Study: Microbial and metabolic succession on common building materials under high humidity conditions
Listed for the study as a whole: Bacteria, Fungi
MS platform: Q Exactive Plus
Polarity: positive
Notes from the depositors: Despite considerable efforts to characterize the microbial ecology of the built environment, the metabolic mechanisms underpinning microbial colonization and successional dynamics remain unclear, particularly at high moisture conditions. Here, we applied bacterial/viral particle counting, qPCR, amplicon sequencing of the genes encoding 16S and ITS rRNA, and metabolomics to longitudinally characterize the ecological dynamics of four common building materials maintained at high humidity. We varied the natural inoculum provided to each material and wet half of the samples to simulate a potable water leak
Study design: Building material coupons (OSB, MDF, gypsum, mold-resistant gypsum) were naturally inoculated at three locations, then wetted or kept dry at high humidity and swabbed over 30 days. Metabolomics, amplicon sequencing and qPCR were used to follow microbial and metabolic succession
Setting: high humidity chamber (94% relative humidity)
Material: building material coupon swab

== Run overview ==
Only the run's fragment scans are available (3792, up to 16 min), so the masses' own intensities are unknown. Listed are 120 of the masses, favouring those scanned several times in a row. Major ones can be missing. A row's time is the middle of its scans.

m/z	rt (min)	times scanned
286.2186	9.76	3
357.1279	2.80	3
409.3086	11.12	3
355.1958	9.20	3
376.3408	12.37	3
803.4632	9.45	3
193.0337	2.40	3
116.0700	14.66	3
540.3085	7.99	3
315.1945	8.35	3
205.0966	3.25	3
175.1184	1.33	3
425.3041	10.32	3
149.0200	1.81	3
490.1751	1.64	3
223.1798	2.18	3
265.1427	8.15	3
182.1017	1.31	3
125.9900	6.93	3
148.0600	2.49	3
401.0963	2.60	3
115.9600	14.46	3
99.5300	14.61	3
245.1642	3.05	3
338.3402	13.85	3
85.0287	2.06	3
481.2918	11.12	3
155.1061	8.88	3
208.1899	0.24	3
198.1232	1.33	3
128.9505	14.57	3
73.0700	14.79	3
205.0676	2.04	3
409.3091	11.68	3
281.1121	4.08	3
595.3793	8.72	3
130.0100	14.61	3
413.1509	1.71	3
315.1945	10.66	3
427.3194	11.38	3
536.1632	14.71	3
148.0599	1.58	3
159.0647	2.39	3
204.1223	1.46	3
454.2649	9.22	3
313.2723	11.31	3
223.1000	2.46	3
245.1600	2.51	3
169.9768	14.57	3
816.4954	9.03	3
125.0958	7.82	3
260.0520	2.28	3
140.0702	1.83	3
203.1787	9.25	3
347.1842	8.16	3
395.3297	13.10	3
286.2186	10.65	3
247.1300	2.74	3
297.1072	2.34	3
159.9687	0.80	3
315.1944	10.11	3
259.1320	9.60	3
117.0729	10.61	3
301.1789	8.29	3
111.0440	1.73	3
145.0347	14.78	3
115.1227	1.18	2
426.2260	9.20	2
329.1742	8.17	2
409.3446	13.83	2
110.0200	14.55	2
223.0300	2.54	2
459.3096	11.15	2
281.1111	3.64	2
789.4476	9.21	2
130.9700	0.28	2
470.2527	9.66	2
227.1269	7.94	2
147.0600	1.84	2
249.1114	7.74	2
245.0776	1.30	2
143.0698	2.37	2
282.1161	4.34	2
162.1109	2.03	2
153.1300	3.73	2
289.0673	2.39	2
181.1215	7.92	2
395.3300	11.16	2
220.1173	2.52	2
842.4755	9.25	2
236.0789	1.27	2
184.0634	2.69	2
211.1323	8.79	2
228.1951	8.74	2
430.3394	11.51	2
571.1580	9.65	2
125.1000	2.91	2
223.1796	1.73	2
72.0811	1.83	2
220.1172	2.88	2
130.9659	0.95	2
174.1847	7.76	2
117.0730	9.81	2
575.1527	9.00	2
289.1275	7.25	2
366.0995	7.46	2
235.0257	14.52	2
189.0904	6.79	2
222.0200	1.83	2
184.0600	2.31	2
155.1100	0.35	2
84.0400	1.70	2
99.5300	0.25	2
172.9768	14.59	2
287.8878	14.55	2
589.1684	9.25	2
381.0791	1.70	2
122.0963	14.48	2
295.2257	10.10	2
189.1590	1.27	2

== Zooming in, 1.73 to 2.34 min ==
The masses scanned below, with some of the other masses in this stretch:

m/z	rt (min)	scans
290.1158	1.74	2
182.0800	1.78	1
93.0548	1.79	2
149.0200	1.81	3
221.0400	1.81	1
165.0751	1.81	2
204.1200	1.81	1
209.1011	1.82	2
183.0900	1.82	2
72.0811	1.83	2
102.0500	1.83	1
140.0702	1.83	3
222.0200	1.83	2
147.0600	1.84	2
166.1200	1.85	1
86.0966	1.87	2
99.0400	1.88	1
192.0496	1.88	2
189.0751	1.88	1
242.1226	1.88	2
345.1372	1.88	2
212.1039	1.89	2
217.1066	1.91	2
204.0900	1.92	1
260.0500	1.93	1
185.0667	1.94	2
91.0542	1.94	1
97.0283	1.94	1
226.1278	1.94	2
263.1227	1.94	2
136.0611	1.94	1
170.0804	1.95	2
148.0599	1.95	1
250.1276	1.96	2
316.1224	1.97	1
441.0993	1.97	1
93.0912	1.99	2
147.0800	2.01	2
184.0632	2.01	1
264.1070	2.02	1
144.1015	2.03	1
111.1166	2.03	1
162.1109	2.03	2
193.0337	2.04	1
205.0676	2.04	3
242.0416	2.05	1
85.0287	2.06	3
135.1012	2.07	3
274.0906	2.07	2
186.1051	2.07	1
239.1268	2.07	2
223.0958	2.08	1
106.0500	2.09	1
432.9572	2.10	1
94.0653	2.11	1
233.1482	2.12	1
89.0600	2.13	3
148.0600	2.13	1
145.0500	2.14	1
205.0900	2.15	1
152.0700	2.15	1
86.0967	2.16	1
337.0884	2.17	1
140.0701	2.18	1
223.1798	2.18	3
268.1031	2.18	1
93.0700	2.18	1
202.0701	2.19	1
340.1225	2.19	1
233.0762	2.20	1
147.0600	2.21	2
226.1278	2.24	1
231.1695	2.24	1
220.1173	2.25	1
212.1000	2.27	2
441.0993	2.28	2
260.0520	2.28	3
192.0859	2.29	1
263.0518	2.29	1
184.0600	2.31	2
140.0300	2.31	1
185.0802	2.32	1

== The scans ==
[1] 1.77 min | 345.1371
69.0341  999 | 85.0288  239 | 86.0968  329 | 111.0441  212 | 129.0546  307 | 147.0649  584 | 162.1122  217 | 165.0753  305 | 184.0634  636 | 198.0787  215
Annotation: Neutral losses: C6H12O6 to 165.0753. Low-mass fragments fit 162.1122 C7H16NO3+, 129.0546 C6H9O3+, 86.0968 C5H12N+, 85.0288 C4H5O2+, 69.0341 C4H5O+. Often a marker: 86.0968 (leucine or isoleucine immonium); isomers are possible.

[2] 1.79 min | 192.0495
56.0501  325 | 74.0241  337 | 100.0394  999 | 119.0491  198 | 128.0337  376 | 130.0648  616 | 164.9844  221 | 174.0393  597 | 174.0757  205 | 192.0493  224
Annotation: Neutral losses: H2O to 174.0393, CH2O2 + H2O to 128.0337. C6H10NO6+; most likely C6H9NO6 as [M+H]+. No structure assigned. Confidence 0.77.
Candidates for C6H9NO6 [M+H]+, with the chance of each: Carboxyglutamic acid, NC(CC(C(=O)O)C(=O)O)C(=O)O (14%); 1-aminopropane-1,2,3-tricarboxylic acid, NC(C(=O)O)C(CC(=O)O)C(=O)O (9%); something else (77%)

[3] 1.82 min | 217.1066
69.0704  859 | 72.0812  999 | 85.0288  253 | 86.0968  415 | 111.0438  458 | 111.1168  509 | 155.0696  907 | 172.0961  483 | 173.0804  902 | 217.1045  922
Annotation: Low-mass fragments fit 111.1168 C8H15+, 111.0438 C6H7O2+, 86.0968 C5H12N+, 72.0812 C4H10N+, 69.0704 C5H9+. Often a marker: 86.0968 (leucine or isoleucine immonium); isomers are possible.

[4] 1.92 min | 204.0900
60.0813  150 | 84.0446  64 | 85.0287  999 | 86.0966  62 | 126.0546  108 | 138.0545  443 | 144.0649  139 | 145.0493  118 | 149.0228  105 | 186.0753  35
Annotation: Low-mass fragments fit 86.0966 C5H12N+, 84.0446 C4H6NO+, 60.0813 C3H10N+.

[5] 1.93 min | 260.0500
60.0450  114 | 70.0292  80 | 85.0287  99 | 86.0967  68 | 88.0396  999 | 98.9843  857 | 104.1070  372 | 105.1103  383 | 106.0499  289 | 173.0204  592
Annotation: Low-mass fragments fit 106.0499 C3H8NO3+, 88.0396 C3H6NO2+, 70.0292 C3H4NO+.

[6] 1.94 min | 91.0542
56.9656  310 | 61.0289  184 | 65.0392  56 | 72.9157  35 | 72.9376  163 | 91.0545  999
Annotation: Ion formula probably C7H7+. A better scan would help confirm this.

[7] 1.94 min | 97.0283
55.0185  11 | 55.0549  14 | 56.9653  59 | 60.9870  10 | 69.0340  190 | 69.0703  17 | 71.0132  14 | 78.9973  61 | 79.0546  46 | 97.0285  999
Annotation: Neutral losses: CO to 69.0340. Ion formula probably C5H5O2+. Confidence 0.68.
Candidates for C5H8O4 [M+H-2H2O]+, with the chance of each: Glutaric acid, O=C(O)CCCC(=O)O (13%); something else (87%)

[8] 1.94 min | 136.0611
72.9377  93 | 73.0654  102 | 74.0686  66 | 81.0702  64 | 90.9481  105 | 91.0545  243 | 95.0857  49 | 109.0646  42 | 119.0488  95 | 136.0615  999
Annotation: Ion formula probably C5H6N5+. A better scan would help confirm this.

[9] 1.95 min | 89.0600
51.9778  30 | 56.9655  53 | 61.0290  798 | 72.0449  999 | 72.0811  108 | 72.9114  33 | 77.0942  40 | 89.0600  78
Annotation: Neutral losses: C2H4 to 61.0290. Low-mass fragments fit 61.0290 C2H5O2+.

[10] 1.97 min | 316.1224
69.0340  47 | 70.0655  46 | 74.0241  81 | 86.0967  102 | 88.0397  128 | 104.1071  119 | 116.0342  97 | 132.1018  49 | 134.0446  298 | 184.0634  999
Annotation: Low-mass fragments fit 116.0342 C4H6NO3+, 104.1071 C5H14NO+, 88.0397 C3H6NO2+, 86.0967 C5H12N+, 74.0241 C2H4NO2+.

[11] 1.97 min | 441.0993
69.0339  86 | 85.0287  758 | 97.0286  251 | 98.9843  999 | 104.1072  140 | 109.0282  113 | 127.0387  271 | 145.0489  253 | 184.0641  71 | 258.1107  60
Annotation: C12H26O15P+; most likely C12H25O15P as [M+H]+. No structure assigned. Confidence 0.84.

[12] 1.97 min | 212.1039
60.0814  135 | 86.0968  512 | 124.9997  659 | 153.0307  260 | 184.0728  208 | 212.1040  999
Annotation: Neutral losses: C2H4 to 184.0728, C3H9N to 153.0307. Likely 2-[ethoxy(hydroxy)phosphoryl]oxyethyl-trimethylazanium, CCOP(=O)(O)OCC[N+](C)(C)C (C7H19NO4P, [M]+). Confidence 0.79.
Candidates for C7H19NO4P [M]+, with the chance of each: 2-[ethoxy(hydroxy)phosphoryl]oxyethyl-trimethylazanium, CCOP(=O)(O)OCC[N+](C)(C)C (79%); something else (21%)

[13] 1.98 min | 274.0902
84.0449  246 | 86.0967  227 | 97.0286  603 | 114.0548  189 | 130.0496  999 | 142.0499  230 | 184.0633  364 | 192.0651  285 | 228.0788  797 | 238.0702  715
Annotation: Neutral losses: 2 H2O to 238.0702, C5H8O4 to 142.0499. Ion formula probably C11H16NO7+. A better scan would help confirm this. Confidence 0.68.

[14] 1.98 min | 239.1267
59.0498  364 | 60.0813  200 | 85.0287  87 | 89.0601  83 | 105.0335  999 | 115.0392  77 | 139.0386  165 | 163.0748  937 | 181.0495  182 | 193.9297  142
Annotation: C13H19O4+; most likely C13H18O4 as [M+H]+. No structure assigned. Confidence 0.81.

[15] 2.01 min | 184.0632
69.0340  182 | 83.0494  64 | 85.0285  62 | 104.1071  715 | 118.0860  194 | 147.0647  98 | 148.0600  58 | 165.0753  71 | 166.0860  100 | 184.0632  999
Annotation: Neutral losses: SO3 to 104.1071. Tentatively choline sulfate, C[N+](C)(C)CCOS(=O)(=O)[O-] (C5H13NO4S, [M+H]+). Confidence 0.67. Class: Organic sulfuric acids and derivatives.
Candidates for C5H13NO4S [M+H]+, with the chance of each: choline sulfate, C[N+](C)(C)CCOS(=O)(=O)[O-] (67%); something else (33%)

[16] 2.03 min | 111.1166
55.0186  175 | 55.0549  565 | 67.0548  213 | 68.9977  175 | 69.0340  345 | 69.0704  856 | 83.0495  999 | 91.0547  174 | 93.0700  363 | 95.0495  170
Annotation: Neutral losses: C3H6 to 69.0704, C4H8 to 55.0549. Ion formula probably C8H15+.

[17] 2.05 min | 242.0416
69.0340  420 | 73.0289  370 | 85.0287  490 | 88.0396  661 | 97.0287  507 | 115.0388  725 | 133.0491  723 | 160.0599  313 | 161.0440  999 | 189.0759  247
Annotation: Ion formula probably C6H13NO7P+. This ion alone may not settle the call. Confidence 0.67.

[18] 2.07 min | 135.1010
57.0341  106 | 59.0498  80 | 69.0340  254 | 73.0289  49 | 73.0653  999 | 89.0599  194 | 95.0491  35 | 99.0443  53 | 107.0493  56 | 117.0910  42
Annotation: Neutral losses: C2H6O to 89.0599. Likely 2-(2-Ethoxyethoxy)ethanol, CCOCCOCCO (C6H14O3, [M+H]+). Confidence 0.77. Class: Organooxygen compounds.
Candidates for C6H14O3 [M+H]+, with the chance of each: 2-(2-Ethoxyethoxy)ethanol, CCOCCOCCO (77%); something else (23%)

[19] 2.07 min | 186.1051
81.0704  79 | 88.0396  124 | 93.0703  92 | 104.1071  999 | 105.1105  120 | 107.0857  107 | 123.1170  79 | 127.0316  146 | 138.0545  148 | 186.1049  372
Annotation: Neutral losses: C3H9N to 127.0316. Composition C8H16N3S+; not identified further. Possibly formed in the source.

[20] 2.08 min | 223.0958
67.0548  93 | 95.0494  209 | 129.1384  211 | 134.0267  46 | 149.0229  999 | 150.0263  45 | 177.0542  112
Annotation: Neutral losses: C2H6O to 177.0542. Likely Diethyl phthalate, CCOC(=O)c1ccccc1C(=O)OCC (C12H14O4, [M+H]+). Confidence 0.77. Class: Benzene and substituted derivatives.
Candidates for C12H14O4 [M+H]+, with the chance of each: Diethyl phthalate, CCOC(=O)c1ccccc1C(=O)OCC (77%); something else (23%)

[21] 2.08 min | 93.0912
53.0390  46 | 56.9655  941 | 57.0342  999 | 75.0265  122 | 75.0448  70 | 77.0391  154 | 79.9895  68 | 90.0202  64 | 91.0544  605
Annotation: No annotation.

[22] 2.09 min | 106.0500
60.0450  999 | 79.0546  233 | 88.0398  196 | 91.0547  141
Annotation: Neutral losses: H2O to 88.0398, CH2O2 to 60.0450. Likely SERINE, NC(CO)C(=O)O (C3H7NO3, [M+H]+). Confidence 0.88.
Candidates for C3H7NO3 [M+H]+, with the chance of each: SERINE, NC(CO)C(=O)O (88%); something else (12%)

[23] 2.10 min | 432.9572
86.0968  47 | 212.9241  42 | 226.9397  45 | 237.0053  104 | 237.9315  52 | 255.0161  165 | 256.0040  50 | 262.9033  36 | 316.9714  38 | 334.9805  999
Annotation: Likely inorganic or metal-containing ion. Confidence 0.80.

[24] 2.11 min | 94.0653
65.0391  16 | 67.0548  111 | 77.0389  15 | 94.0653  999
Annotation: Neutral losses: NH3 to 77.0389, HCN to 67.0548. Ion formula probably C6H8N+. Confidence 0.58.

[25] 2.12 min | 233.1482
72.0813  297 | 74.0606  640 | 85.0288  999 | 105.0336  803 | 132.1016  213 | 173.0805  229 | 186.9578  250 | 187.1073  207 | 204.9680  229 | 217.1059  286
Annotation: Neutral losses: C2H6O to 187.1073. Ion formula probably C10H21N2O4+. Confidence 0.59. Class: Carboxylic acids and derivatives.

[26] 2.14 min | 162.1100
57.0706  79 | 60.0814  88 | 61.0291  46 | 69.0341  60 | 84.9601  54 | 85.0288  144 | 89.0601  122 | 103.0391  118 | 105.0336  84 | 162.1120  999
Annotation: Not annotated.

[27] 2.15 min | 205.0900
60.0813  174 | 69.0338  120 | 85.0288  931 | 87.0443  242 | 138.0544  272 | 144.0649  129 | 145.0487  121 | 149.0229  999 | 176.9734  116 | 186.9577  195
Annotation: Low-mass fragments fit 87.0443 C4H7O2+, 85.0288 C4H5O2+, 69.0338 C4H5O+. Often a marker: 85.0288 (the acylcarnitine marker); isomers are possible.

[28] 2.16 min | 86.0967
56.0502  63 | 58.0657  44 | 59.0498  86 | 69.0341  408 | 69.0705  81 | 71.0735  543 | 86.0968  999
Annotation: Neutral losses: NH3 to 69.0705. Low-mass fragments fit 69.0705 C5H9+, 58.0657 C3H8N+.

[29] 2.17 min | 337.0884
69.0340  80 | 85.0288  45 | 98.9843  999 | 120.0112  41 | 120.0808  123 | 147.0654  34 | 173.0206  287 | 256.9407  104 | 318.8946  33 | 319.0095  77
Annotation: Low-mass fragments fit 120.0808 C8H10N+, 69.0340 C4H5O+.

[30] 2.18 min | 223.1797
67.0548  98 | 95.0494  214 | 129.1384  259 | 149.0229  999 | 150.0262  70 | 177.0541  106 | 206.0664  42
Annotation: Composition C13H23N2O+; not identified further. A better scan would help confirm this. Much of the strong signal is not assigned to this ion.

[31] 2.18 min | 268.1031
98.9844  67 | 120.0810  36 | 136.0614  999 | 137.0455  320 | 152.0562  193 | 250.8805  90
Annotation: Neutral losses: C5H8O4 to 136.0614. Likely Adenosine, Nc1ncnc2c1ncn2C1OC(CO)C(O)C1O (C10H13N5O4, [M+H]+). Confidence 0.89. Class: Purine nucleosides.
Candidates for C10H13N5O4 [M+H]+, with the chance of each: Adenosine, Nc1ncnc2c1ncn2C1OC(CO)C(O)C1O (89%); something else (11%)

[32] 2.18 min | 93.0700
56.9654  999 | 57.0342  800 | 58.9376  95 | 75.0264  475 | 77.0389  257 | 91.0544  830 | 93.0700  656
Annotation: Composition C7H9+; not identified further. A better scan would help confirm this. Much of the strong signal is not assigned to this ion.

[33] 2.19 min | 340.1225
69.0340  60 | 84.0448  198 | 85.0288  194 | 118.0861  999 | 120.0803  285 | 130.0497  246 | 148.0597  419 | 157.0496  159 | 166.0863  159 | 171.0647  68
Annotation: Ion formula probably C12H22NO10+. Confidence 0.63.

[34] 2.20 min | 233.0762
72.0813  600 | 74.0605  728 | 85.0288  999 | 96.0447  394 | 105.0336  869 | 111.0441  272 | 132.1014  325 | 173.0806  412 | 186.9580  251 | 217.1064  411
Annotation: Low-mass fragments fit 96.0447 C5H6NO+, 85.0288 C4H5O2+, 74.0605 C3H8NO+, 72.0813 C4H10N+. Ranked ion formulas (unconfirmed): C8H13N2O6+, score 0.66. If right, neutral C8H12N2O6, [M+H]+.

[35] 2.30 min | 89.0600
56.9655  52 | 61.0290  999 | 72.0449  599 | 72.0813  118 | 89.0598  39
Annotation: Neutral losses: C2H4 to 61.0290. Low-mass fragments fit 61.0290 C2H5O2+.

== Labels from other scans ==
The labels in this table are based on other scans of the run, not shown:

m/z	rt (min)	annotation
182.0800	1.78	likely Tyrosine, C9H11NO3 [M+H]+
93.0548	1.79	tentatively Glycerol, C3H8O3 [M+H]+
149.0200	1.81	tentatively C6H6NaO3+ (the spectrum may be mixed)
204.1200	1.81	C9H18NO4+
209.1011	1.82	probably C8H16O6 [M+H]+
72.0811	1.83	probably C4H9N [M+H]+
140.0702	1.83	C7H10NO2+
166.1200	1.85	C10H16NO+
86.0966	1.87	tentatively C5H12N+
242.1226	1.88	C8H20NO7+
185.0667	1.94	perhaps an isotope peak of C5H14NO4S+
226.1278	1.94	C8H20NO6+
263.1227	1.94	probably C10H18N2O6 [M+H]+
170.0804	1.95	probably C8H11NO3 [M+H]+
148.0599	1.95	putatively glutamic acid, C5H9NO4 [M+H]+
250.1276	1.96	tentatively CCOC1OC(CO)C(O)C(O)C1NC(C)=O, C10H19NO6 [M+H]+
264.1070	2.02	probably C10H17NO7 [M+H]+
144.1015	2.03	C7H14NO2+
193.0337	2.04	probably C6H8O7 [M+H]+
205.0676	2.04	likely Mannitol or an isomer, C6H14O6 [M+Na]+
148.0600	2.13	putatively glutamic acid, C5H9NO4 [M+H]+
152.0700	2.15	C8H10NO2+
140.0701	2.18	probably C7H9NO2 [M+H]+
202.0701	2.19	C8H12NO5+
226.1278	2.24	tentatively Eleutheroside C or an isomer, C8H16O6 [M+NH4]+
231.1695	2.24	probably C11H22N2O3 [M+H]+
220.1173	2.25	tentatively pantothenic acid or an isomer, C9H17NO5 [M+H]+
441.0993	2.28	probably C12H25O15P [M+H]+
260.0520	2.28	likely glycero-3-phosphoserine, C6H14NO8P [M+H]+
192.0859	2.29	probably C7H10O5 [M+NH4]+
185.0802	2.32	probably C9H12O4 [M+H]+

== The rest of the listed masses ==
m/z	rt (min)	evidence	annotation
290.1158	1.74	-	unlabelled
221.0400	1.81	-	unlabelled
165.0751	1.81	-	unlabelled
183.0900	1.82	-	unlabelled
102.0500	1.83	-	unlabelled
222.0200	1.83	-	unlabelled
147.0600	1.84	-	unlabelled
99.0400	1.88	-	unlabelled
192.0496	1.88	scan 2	probably C6H9NO6 [M+H]+
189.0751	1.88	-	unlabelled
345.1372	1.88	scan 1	unlabelled
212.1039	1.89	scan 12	likely 2-[ethoxy(hydroxy)phosphoryl]oxyethyl-trimethylazanium, C7H19NO4P [M]+
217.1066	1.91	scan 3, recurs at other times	unlabelled (perhaps background, or a peak's tail)
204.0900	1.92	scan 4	unlabelled
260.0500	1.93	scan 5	unlabelled
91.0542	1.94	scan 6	tentatively C7H7+
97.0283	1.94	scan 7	tentatively C5H5O2+
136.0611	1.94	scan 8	tentatively C5H6N5+
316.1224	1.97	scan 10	unlabelled
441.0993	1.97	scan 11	probably C12H25O15P [M+H]+
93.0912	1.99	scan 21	unlabelled
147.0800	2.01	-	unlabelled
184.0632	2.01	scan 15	tentatively choline sulfate, C5H13NO4S [M+H]+
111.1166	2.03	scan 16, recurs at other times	tentatively C8H15+ (perhaps background, or a peak's tail)
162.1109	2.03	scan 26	unlabelled
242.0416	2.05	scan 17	tentatively C6H13NO7P+
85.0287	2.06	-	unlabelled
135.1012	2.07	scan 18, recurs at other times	likely 2-(2-Ethoxyethoxy)ethanol, C6H14O3 [M+H]+, usually a lab contaminant (perhaps background, or a peak's tail)
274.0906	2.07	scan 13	tentatively C11H16NO7+
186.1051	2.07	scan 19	probably C8H16N3S+
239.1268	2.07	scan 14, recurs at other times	probably C13H18O4 [M+H]+ (perhaps background, or a peak's tail)
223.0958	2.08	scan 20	likely Diethyl phthalate, C12H14O4 [M+H]+, usually a lab contaminant
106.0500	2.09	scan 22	likely SERINE, C3H7NO3 [M+H]+
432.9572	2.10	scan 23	probably an inorganic or metal-containing ion
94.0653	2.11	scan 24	tentatively C6H8N+
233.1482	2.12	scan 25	tentatively C10H21N2O4+
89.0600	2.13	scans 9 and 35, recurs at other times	unlabelled (perhaps background, or a peak's tail)
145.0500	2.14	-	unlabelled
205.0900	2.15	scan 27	unlabelled
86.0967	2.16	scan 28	unlabelled
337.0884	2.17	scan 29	unlabelled
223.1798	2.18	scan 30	probably C13H23N2O+ (the spectrum may be mixed)
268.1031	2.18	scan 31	likely Adenosine, C10H13N5O4 [M+H]+
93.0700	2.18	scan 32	probably C7H9+ (the spectrum may be mixed)
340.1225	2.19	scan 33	tentatively C12H22NO10+
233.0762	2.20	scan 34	unlabelled
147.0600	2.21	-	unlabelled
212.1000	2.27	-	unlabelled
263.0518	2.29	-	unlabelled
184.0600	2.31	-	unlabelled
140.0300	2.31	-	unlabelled